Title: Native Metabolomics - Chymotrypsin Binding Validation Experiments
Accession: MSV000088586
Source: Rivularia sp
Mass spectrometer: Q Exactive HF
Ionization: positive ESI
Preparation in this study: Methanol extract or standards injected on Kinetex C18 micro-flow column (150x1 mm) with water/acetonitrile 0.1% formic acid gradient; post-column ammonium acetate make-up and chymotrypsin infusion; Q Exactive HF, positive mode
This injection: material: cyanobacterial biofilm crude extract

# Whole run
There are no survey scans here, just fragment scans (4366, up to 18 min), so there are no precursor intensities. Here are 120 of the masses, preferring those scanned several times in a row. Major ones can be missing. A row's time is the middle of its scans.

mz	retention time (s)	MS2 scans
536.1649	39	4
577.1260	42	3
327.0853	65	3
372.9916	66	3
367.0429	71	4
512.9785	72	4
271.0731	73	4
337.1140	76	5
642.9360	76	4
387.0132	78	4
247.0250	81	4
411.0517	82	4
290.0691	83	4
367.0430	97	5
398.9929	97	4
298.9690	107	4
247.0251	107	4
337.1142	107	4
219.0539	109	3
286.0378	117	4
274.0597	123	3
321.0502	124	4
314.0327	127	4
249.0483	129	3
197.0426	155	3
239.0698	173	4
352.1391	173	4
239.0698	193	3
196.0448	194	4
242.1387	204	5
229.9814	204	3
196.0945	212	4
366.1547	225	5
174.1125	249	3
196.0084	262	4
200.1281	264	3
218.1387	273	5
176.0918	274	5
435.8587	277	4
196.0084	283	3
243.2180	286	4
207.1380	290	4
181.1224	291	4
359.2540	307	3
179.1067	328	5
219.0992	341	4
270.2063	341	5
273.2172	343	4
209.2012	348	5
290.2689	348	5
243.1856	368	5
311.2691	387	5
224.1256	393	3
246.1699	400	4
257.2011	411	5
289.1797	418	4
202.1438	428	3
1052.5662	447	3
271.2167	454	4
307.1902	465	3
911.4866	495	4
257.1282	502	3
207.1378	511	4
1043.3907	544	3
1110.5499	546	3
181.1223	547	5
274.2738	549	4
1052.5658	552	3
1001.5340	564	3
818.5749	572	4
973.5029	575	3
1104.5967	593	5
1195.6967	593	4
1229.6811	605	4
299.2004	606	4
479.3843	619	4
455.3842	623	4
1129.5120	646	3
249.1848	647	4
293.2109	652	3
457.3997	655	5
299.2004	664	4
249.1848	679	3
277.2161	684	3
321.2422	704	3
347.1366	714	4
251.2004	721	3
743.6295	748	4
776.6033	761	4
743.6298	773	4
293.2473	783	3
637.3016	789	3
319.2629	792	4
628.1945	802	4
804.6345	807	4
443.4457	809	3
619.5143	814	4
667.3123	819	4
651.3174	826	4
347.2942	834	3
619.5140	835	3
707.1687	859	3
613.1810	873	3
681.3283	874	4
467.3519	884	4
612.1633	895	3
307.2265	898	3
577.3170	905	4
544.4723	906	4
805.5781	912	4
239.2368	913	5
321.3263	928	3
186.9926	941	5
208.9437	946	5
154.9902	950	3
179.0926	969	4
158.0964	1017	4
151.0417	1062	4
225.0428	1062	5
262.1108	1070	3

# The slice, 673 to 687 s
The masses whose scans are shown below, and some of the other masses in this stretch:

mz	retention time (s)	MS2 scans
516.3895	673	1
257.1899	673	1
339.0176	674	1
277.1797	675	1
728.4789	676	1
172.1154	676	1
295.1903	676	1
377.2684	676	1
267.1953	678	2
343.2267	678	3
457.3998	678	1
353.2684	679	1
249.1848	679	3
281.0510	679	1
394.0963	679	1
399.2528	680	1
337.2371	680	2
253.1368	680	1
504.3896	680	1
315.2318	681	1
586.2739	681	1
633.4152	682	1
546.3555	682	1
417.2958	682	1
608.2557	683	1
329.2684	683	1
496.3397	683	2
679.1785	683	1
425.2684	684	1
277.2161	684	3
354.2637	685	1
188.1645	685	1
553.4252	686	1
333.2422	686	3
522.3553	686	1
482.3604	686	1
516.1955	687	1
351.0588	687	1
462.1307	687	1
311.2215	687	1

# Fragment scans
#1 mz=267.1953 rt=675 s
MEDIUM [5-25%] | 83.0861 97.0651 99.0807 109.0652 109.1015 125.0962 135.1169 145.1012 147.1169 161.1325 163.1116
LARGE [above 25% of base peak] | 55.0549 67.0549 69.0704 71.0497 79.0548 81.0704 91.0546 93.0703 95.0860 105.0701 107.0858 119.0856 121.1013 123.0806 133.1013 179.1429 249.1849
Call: The ion is C16H27O3+.
Peak assignments: 55.0549: C4H7+ | 67.0549: C5H7+ | 69.0704: C5H9+ | 71.0497: C4H7O+ | 79.0548: C6H7+ | 81.0704: C6H9+ | 83.0861: C6H11+ | 91.0546: C7H7+ | 93.0703: C7H9+ | 95.0860: C7H11+ | 97.0651: C6H9O+ | 99.0807: C6H11O+ | 105.0701: C8H9+ | 107.0858: C8H11+ | 109.0652: C7H9O+ | 109.1015: C8H13+ | 119.0856: C9H11+ | 121.1013: C9H13+ | 123.0806: C8H11O+ | 125.0962: C8H13O+ | 133.1013: C10H13+ | 135.1169: C10H15+ | 145.1012: C11H13+ | 147.1169: C11H15+ | 161.1325: C12H17+ | 163.1116: C11H15O+ | 179.1429: C12H19O+ (loss of C4H8O2) | 249.1849: C16H25O2+ (loss of H2O)

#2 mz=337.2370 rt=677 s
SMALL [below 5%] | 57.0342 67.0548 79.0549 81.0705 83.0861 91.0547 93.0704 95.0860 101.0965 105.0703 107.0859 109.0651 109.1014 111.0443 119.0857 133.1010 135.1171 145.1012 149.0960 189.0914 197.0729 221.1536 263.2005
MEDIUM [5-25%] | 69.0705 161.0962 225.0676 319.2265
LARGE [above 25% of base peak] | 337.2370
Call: Ion C20H33O4+, likely [M+H]+ of C20H32O4; structure open.
Peak assignments: 57.0342: C3H5O+ | 67.0548: C5H7+ | 69.0705: C5H9+ | 79.0549: C6H7+ | 81.0705: C6H9+ | 83.0861: C6H11+ | 91.0547: C7H7+ | 93.0704: C7H9+ | 95.0860: C7H11+ | 101.0965: C6H13O+ | 105.0703: C8H9+ | 107.0859: C8H11+ | 109.0651: C7H9O+ | 109.1014: C8H13+ | 111.0443: C6H7O2+ | 119.0857: C9H11+ | 133.1010: C10H13+ | 135.1171: C10H15+ | 145.1012: C11H13+ | 149.0960: C10H13O+ | 161.0962: C11H13O+ | 221.1536: C14H21O2+ | 263.2005: C17H27O2+ (loss of C3H6O2) | 337.2370: C20H33O4+ (precursor)

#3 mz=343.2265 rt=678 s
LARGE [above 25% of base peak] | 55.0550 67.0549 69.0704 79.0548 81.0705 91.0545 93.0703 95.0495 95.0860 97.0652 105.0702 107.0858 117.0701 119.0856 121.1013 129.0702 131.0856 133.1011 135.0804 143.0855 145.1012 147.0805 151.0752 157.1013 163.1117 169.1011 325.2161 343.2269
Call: The ion is C22H31O3+.
Peak assignments: 55.0550: C4H7+ | 67.0549: C5H7+ | 69.0704: C5H9+ | 79.0548: C6H7+ | 81.0705: C6H9+ | 91.0545: C7H7+ | 93.0703: C7H9+ | 95.0495: C6H7O+ | 95.0860: C7H11+ | 97.0652: C6H9O+ | 105.0702: C8H9+ | 107.0858: C8H11+ | 117.0701: C9H9+ | 119.0856: C9H11+ | 121.1013: C9H13+ | 129.0702: C10H9+ | 131.0856: C10H11+ | 133.1011: C10H13+ | 135.0804: C9H11O+ | 143.0855: C11H11+ | 145.1012: C11H13+ | 147.0805: C10H11O+ | 151.0752: C9H11O2+ | 157.1013: C12H13+ | 163.1117: C11H15O+ | 169.1011: C13H13+ | 325.2161: C22H29O2+ (loss of H2O) | 343.2269: C22H31O3+ (precursor)

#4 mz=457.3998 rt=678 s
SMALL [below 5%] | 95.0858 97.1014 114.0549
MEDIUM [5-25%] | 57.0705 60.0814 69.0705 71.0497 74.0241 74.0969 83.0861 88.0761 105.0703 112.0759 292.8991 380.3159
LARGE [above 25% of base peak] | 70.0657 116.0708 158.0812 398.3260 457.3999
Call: Low-mass fragments fit 158.0812 C7H12NO3+, 116.0708 C5H10NO2+, 112.0759 C6H10NO+, 105.0703 C8H9+, 88.0761 C4H10NO+, 83.0861 C6H11+, 74.0969 C4H12N+, 74.0241 C2H4NO2+, 71.0497 C4H7O+, 70.0657 C4H8N+, 69.0705 C5H9+. Commonly read as 70.0657 (proline immonium), though other structures fit. No confident formula. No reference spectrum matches.

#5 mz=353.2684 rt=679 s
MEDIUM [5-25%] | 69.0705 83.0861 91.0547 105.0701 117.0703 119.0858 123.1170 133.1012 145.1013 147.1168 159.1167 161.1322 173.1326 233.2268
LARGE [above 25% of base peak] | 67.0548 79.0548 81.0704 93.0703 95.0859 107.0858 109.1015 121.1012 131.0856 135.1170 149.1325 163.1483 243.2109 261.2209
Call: Lipid MG 18:3 (C21H36O4, [M+H]+); chains and positions are not fixed.
Peak assignments: 67.0548: C5H7+ | 69.0705: C5H9+ | 79.0548: C6H7+ | 81.0704: C6H9+ | 83.0861: C6H11+ | 91.0547: C7H7+ | 93.0703: C7H9+ | 95.0859: C7H11+ | 105.0701: C8H9+ | 107.0858: C8H11+ | 109.1015: C8H13+ | 117.0703: C9H9+ | 119.0858: C9H11+ | 121.1012: C9H13+ | 123.1170: C9H15+ | 131.0856: C10H11+ | 133.1012: C10H13+ | 135.1170: C10H15+ | 145.1013: C11H13+ | 147.1168: C11H15+ | 149.1325: C11H17+ | 159.1167: C12H15+ | 161.1322: C12H17+ | 163.1483: C12H19+ | 173.1326: C13H17+ | 233.2268: C17H29+ | 243.2109: C18H27+

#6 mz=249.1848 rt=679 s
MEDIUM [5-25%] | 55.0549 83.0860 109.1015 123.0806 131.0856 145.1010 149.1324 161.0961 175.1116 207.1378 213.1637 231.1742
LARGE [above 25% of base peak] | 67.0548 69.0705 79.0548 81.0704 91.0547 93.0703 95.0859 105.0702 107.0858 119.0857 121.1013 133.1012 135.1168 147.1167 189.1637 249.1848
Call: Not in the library, but it fragments like FA 18:4 offset by -28.0313 = -C2H4. That gives C16H24O2 ([M+H]+). Probably C2H4 fewer (chain two carbons shorter); the site is not known. The formula is firmer than the structure.
Peak assignments: 55.0549: C4H7+ | 67.0548: C5H7+ | 69.0705: C5H9+ | 79.0548: C6H7+ | 81.0704: C6H9+ | 83.0860: C6H11+ | 91.0547: C7H7+ | 93.0703: C7H9+ | 95.0859: C7H11+ | 105.0702: C8H9+ | 107.0858: C8H11+ | 109.1015: C8H13+ | 119.0857: C9H11+ | 121.1013: C9H13+ | 123.0806: C8H11O+ | 131.0856: C10H11+ | 133.1012: C10H13+ | 135.1168: C10H15+ | 145.1010: C11H13+ | 147.1167: C11H15+ | 149.1324: C11H17+ | 161.0961: C11H13O+ (loss of C5H12O) | 207.1378: C13H19O2+ (loss of C3H6) | 231.1742: C16H23O+ (loss of H2O) | 249.1848: C16H25O2+ (precursor)

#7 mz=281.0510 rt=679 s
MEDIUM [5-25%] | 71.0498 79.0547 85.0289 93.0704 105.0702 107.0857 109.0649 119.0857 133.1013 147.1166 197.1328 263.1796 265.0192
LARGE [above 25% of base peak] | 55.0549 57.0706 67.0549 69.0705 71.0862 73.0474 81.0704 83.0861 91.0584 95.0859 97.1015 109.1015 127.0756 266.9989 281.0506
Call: Likely siloxane background ion. This scan alone may not settle the call.

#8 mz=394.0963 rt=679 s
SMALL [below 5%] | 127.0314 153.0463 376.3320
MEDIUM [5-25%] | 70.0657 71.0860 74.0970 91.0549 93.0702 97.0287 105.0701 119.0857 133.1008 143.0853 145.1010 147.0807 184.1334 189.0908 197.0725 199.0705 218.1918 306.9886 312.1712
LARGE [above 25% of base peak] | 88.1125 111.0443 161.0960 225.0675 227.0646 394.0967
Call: Low-mass fragments fit 161.0960 C11H13O+, 119.0857 C9H11+, 111.0443 C6H7O2+, 105.0701 C8H9+, 97.0287 C5H5O2+, 93.0702 C7H9+, 91.0549 C7H7+, 88.1125 C5H14N+, 74.0970 C4H12N+, 71.0860 C5H11+, 70.0657 C4H8N+. Formula candidates: C18H18ClFN3O4+ 0.45. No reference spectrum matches.

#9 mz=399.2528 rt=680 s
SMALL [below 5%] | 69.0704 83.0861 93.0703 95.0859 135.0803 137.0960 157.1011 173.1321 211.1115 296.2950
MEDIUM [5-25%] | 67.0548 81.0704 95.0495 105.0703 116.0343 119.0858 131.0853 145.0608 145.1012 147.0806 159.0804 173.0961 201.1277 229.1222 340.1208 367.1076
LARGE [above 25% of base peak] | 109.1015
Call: Ion C25H35O4+, likely [M+H]+ of C25H34O4; structure open. Likely class: Prenol lipids.
Peak assignments: 67.0548: C5H7+ | 69.0704: C5H9+ | 81.0704: C6H9+ | 83.0861: C6H11+ | 93.0703: C7H9+ | 95.0495: C6H7O+ | 95.0859: C7H11+ | 105.0703: C8H9+ | 109.1015: C8H13+ | 119.0858: C9H11+ | 131.0853: C10H11+ | 135.0803: C9H11O+ | 137.0960: C9H13O+ | 145.1012: C11H13+ | 147.0806: C10H11O+ | 157.1011: C12H13+ | 159.0804: C11H11O+ | 173.0961: C12H13O+ | 173.1321: C13H17+ | 201.1277: C14H17O+ | 211.1115: C15H15O+ | 229.1222: C15H17O2+

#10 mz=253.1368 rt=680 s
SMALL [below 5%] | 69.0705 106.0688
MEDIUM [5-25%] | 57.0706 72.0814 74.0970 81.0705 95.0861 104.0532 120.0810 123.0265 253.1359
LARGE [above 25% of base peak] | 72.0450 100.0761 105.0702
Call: Tentative composition C13H21N2OS+.
Peak assignments: 57.0706: C4H9+ | 69.0705: C5H9+ | 72.0450: C3H6NO+ | 72.0814: C4H10N+ | 74.0970: C4H12N+ | 81.0705: C6H9+ | 95.0861: C7H11+ | 100.0761: C5H10NO+ | 104.0532: C4H10NS+ | 105.0702: C8H9+ | 106.0688: C4H12NS+ | 120.0810: C8H10N+ | 123.0265: C7H7S+ | 253.1359: C13H21N2OS+ (precursor)

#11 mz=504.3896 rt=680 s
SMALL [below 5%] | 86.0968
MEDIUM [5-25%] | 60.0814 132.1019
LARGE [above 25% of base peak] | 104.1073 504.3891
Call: Low-mass fragments fit 132.1019 C6H14NO2+, 104.1073 C5H14NO+. Commonly read as 104.1073 (choline), though other structures fit. Formula candidates: C27H54NO7+ 0.84. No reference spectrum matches.

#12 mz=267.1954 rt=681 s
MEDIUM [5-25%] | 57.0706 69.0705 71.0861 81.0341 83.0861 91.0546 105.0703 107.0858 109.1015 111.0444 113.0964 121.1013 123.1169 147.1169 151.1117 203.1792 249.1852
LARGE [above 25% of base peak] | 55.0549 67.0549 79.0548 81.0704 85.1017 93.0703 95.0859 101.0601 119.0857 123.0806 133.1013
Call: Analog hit: FA 18:3;O | [M+H]+ | delta -28.0313 | -C2H4. Ion C16H27O3+, neutral C16H26O3. Suggests C2H4 fewer (chain two carbons shorter). The formula is firmer than the structure.
Peak assignments: 55.0549: C4H7+ | 57.0706: C4H9+ | 67.0549: C5H7+ | 69.0705: C5H9+ | 71.0861: C5H11+ | 79.0548: C6H7+ | 81.0341: C5H5O+ | 81.0704: C6H9+ | 83.0861: C6H11+ | 85.1017: C6H13+ | 91.0546: C7H7+ | 93.0703: C7H9+ | 95.0859: C7H11+ | 105.0703: C8H9+ | 107.0858: C8H11+ | 109.1015: C8H13+ | 113.0964: C7H13O+ | 119.0857: C9H11+ | 121.1013: C9H13+ | 123.0806: C8H11O+ | 123.1169: C9H15+ | 133.1013: C10H13+ | 147.1169: C11H15+ | 151.1117: C10H15O+ | 249.1852: C16H25O2+ (loss of H2O)

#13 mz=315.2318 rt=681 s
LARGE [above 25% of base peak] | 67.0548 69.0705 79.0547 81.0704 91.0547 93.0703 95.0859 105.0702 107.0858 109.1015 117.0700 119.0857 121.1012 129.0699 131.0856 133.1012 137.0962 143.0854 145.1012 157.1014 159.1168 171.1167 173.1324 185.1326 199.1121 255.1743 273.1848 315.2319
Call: A weak lead: FA 20:5;O methyl ester, C21H32O3, [M+H-H2O]+.
Peak assignments: 67.0548: C5H7+ | 69.0705: C5H9+ | 79.0547: C6H7+ | 81.0704: C6H9+ | 91.0547: C7H7+ | 93.0703: C7H9+ | 95.0859: C7H11+ | 105.0702: C8H9+ | 107.0858: C8H11+ | 109.1015: C8H13+ | 117.0700: C9H9+ | 119.0857: C9H11+ | 121.1012: C9H13+ | 129.0699: C10H9+ | 131.0856: C10H11+ | 133.1012: C10H13+ | 137.0962: C9H13O+ | 143.0854: C11H11+ | 145.1012: C11H13+ | 157.1014: C12H13+ | 159.1168: C12H15+ | 171.1167: C13H15+ | 173.1324: C13H17+ | 185.1326: C14H17+ | 199.1121: C14H15O+ | 255.1743: C18H23O+ (loss of C3H8O) | 273.1848: C18H25O2+ (loss of C3H6) | 315.2319: C21H31O2+ (precursor)

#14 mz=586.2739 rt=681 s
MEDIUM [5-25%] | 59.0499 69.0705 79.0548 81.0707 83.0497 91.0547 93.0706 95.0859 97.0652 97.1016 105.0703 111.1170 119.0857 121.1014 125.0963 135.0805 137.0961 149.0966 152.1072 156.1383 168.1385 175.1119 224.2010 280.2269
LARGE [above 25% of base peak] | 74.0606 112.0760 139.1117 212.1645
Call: Low-mass fragments fit 168.1385 C10H18NO+, 156.1383 C9H18NO+, 152.1072 C9H14NO+, 149.0966 C10H13O+, 139.1117 C9H15O+, 137.0961 C9H13O+, 135.0805 C9H11O+, 125.0963 C8H13O+, 121.1014 C9H13+, 119.0857 C9H11+, 112.0760 C6H10NO+, 111.1170 C8H15+, 105.0703 C8H9+, 97.1016 C7H13+, 97.0652 C6H9O+, 95.0859 C7H11+, 91.0547 C7H7+, 83.0497 C5H7O+, 79.0548 C6H7+, 74.0606 C3H8NO+, 69.0705 C5H9+. Formula candidates: C42H36NO2+ 0.33. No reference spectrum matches.

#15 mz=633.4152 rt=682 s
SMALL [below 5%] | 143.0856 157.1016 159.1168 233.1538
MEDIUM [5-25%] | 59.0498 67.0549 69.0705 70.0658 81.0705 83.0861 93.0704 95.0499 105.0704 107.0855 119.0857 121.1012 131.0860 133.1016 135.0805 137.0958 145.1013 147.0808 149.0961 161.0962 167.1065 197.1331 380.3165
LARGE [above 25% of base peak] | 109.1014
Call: [M+H]+ of C40H56O6; a weak lead is 19'-Hydroxyfucoxanthinol, CC(C=CC=C(C=C=C1C(C)(C)CC(O)CC1(C)O)CO)=CC=CC=C(C)C=CC=C(C)C(=O)CC12OC1(C)CC(O)CC2(C)C or something close to it. Likely class: Prenol lipids.
Peak assignments: 59.0498: C3H7O+ | 67.0549: C5H7+ | 69.0705: C5H9+ | 81.0705: C6H9+ | 83.0861: C6H11+ | 93.0704: C7H9+ | 95.0499: C6H7O+ | 105.0704: C8H9+ | 107.0855: C8H11+ | 109.1014: C8H13+ | 119.0857: C9H11+ | 121.1012: C9H13+ | 131.0860: C10H11+ | 133.1016: C10H13+ | 135.0805: C9H11O+ | 137.0958: C9H13O+ | 143.0856: C11H11+ | 145.1013: C11H13+ | 147.0808: C10H11O+ | 149.0961: C10H13O+ | 157.1016: C12H13+ | 159.1168: C12H15+ | 161.0962: C11H13O+ | 167.1065: C10H15O2+ | 197.1331: C15H17+ | 233.1538: C15H21O2+

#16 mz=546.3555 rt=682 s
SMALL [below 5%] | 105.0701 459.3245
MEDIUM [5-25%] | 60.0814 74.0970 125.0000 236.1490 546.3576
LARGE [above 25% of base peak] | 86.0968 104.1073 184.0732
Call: Level 3: LPC 20:3 | C28H52NO7P | [M+H]+.
Peak assignments: 60.0814: C3H10N+ | 74.0970: C4H12N+ | 86.0968: C5H12N+ | 104.1073: C5H14NO+ | 105.0701: C8H9+ | 125.0000: C2H6O4P+ | 184.0732: C5H15NO4P+ | 459.3245: C25H48O5P+ (loss of C3H5NO2) | 546.3576: C28H53NO7P+ (precursor)

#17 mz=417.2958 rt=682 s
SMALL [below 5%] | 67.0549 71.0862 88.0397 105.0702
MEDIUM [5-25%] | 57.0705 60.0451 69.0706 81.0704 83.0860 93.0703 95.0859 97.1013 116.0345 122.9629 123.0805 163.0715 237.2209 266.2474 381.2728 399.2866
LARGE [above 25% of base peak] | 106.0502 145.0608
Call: Ion C21H41N2O6+, likely [M+H]+ of C21H40N2O6; structure open. Likely class: Carboxylic acids and derivatives.
Peak assignments: 57.0705: C4H9+ | 60.0451: C2H6NO+ | 67.0549: C5H7+ | 69.0706: C5H9+ | 71.0862: C5H11+ | 81.0704: C6H9+ | 83.0860: C6H11+ | 88.0397: C3H6NO2+ | 93.0703: C7H9+ | 95.0859: C7H11+ | 97.1013: C7H13+ | 105.0702: C8H9+ | 106.0502: C3H8NO3+ | 116.0345: C4H6NO3+ | 123.0805: C8H11O+ | 145.0608: C5H9N2O3+ | 163.0715: C5H11N2O4+ | 399.2866: C21H39N2O5+ (loss of H2O)
Possible structures for C21H40N2O6 [M+H]+ (probability): CCCCCCCCCCCCCC(O)CC(=O)NCC(=O)NC(CO)C(=O)O (in silico) (15%) | CC(C)CCCCCCCCCCC(O)CC(=O)NCC(=O)NC(CO)C(=O)O (in silico) (6%) | something else (79%)

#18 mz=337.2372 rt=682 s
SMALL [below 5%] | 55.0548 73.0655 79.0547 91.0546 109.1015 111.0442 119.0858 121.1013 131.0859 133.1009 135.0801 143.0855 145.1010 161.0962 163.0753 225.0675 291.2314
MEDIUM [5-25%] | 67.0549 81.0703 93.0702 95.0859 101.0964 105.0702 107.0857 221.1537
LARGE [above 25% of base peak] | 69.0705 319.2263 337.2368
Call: The ion is C20H33O4+.
Peak assignments: 55.0548: C4H7+ | 67.0549: C5H7+ | 69.0705: C5H9+ | 73.0655: C4H9O+ | 79.0547: C6H7+ | 81.0703: C6H9+ | 91.0546: C7H7+ | 93.0702: C7H9+ | 95.0859: C7H11+ | 101.0964: C6H13O+ | 105.0702: C8H9+ | 107.0857: C8H11+ | 109.1015: C8H13+ | 111.0442: C6H7O2+ | 119.0858: C9H11+ | 121.1013: C9H13+ | 131.0859: C10H11+ | 133.1009: C10H13+ | 135.0801: C9H11O+ | 143.0855: C11H11+ | 145.1010: C11H13+ | 161.0962: C11H13O+ | 163.0753: C10H11O2+ | 221.1537: C14H21O2+ | 337.2368: C20H33O4+ (precursor)

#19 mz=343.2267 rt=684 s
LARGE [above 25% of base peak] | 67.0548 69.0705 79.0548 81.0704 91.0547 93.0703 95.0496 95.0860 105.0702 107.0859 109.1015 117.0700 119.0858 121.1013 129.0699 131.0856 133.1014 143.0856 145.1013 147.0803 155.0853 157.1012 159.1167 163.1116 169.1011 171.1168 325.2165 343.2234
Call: The ion is C22H31O3+.
Peak assignments: 67.0548: C5H7+ | 69.0705: C5H9+ | 79.0548: C6H7+ | 81.0704: C6H9+ | 91.0547: C7H7+ | 93.0703: C7H9+ | 95.0496: C6H7O+ | 95.0860: C7H11+ | 105.0702: C8H9+ | 107.0859: C8H11+ | 109.1015: C8H13+ | 117.0700: C9H9+ | 119.0858: C9H11+ | 121.1013: C9H13+ | 129.0699: C10H9+ | 131.0856: C10H11+ | 133.1014: C10H13+ | 143.0856: C11H11+ | 145.1013: C11H13+ | 147.0803: C10H11O+ | 155.0853: C12H11+ | 157.1012: C12H13+ | 159.1167: C12H15+ | 163.1116: C11H15O+ | 169.1011: C13H13+ | 171.1168: C13H15+ | 325.2165: C22H29O2+ (loss of H2O)

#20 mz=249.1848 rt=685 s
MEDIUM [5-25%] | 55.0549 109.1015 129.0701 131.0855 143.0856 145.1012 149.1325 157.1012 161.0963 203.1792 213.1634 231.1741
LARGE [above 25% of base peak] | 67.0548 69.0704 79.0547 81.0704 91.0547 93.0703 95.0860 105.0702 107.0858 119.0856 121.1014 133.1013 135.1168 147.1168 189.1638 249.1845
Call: Comes out with scan 12, and the two masses fit one molecule, C16H26O3, as [M+H]+ there and [M+H-H2O]+ here. So this ion is probably C16H25O2+.
Peak assignments: 55.0549: C4H7+ | 67.0548: C5H7+ | 69.0704: C5H9+ | 79.0547: C6H7+ | 81.0704: C6H9+ | 91.0547: C7H7+ | 93.0703: C7H9+ | 95.0860: C7H11+ | 105.0702: C8H9+ | 107.0858: C8H11+ | 109.1015: C8H13+ | 119.0856: C9H11+ | 121.1014: C9H13+ | 129.0701: C10H9+ | 131.0855: C10H11+ | 133.1013: C10H13+ | 135.1168: C10H15+ | 145.1012: C11H13+ | 147.1168: C11H15+ | 149.1325: C11H17+ | 161.0963: C11H13O+ (loss of C5H12O) | 189.1638: C14H21+ (loss of C2H4O2) | 203.1792: C15H23+ (loss of CH2O2) | 213.1634: C16H21+ (loss of 2 H2O) | 231.1741: C16H23O+ (loss of H2O) | 249.1845: C16H25O2+ (precursor)

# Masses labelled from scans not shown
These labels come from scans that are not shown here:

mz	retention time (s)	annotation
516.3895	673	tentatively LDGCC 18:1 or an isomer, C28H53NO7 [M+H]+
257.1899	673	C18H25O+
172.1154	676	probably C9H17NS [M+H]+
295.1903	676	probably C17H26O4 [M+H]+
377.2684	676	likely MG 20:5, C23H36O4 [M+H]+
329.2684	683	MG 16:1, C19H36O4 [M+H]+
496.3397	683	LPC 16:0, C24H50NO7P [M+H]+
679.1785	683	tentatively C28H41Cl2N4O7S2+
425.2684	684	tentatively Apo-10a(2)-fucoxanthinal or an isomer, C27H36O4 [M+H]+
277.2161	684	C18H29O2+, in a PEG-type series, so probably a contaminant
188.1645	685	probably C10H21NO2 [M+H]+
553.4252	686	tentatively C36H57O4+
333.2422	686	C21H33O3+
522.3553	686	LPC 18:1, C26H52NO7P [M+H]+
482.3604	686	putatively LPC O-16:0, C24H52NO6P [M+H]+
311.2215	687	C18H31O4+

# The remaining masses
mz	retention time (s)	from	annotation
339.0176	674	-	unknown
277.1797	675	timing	probably [M+H-H2O]+ of the molecule that gives 295.1903 (C17H26O4)
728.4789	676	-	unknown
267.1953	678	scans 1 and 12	probably C16H26O3 [M+H]+
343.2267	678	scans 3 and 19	C22H31O3+
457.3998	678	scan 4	unknown
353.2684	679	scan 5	MG 18:3, C21H36O4 [M+H]+
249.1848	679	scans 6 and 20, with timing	probably [M+H-H2O]+ of the molecule that gives 267.1953 (C16H26O3)
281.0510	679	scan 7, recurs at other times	probably a siloxane background ion (perhaps background, or a peak's tail)
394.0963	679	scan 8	unknown
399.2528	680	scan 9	probably C25H34O4 [M+H]+
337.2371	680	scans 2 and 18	probably C20H32O4 [M+H]+
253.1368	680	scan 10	tentatively C13H21N2OS+
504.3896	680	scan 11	unknown
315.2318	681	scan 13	tentatively FA 20:5;O methyl ester, C21H32O3 [M+H-H2O]+
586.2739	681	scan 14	unknown
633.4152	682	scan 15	tentatively 19'-Hydroxyfucoxanthinol or an isomer, C40H56O6 [M+H]+
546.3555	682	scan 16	LPC 20:3, C28H52NO7P [M+H]+
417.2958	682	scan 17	probably C21H40N2O6 [M+H]+
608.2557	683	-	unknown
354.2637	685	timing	probably [M+NH4]+ of the molecule that gives 337.2371 (C20H32O4)
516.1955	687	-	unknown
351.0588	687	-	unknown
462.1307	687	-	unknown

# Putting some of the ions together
- At 676 s, 2 masses probably come from one molecule, C17H26O4: 295.1903 [M+H]+ and 277.1797 [M+H-H2O]+.
- At 678 s, 2 masses probably come from one molecule, C16H26O3: 267.1953 [M+H]+ and 249.1848 [M+H-H2O]+.
- At 680 s, 2 masses probably come from one molecule, C20H32O4: 337.2371 [M+H]+ and 354.2637 [M+NH4]+.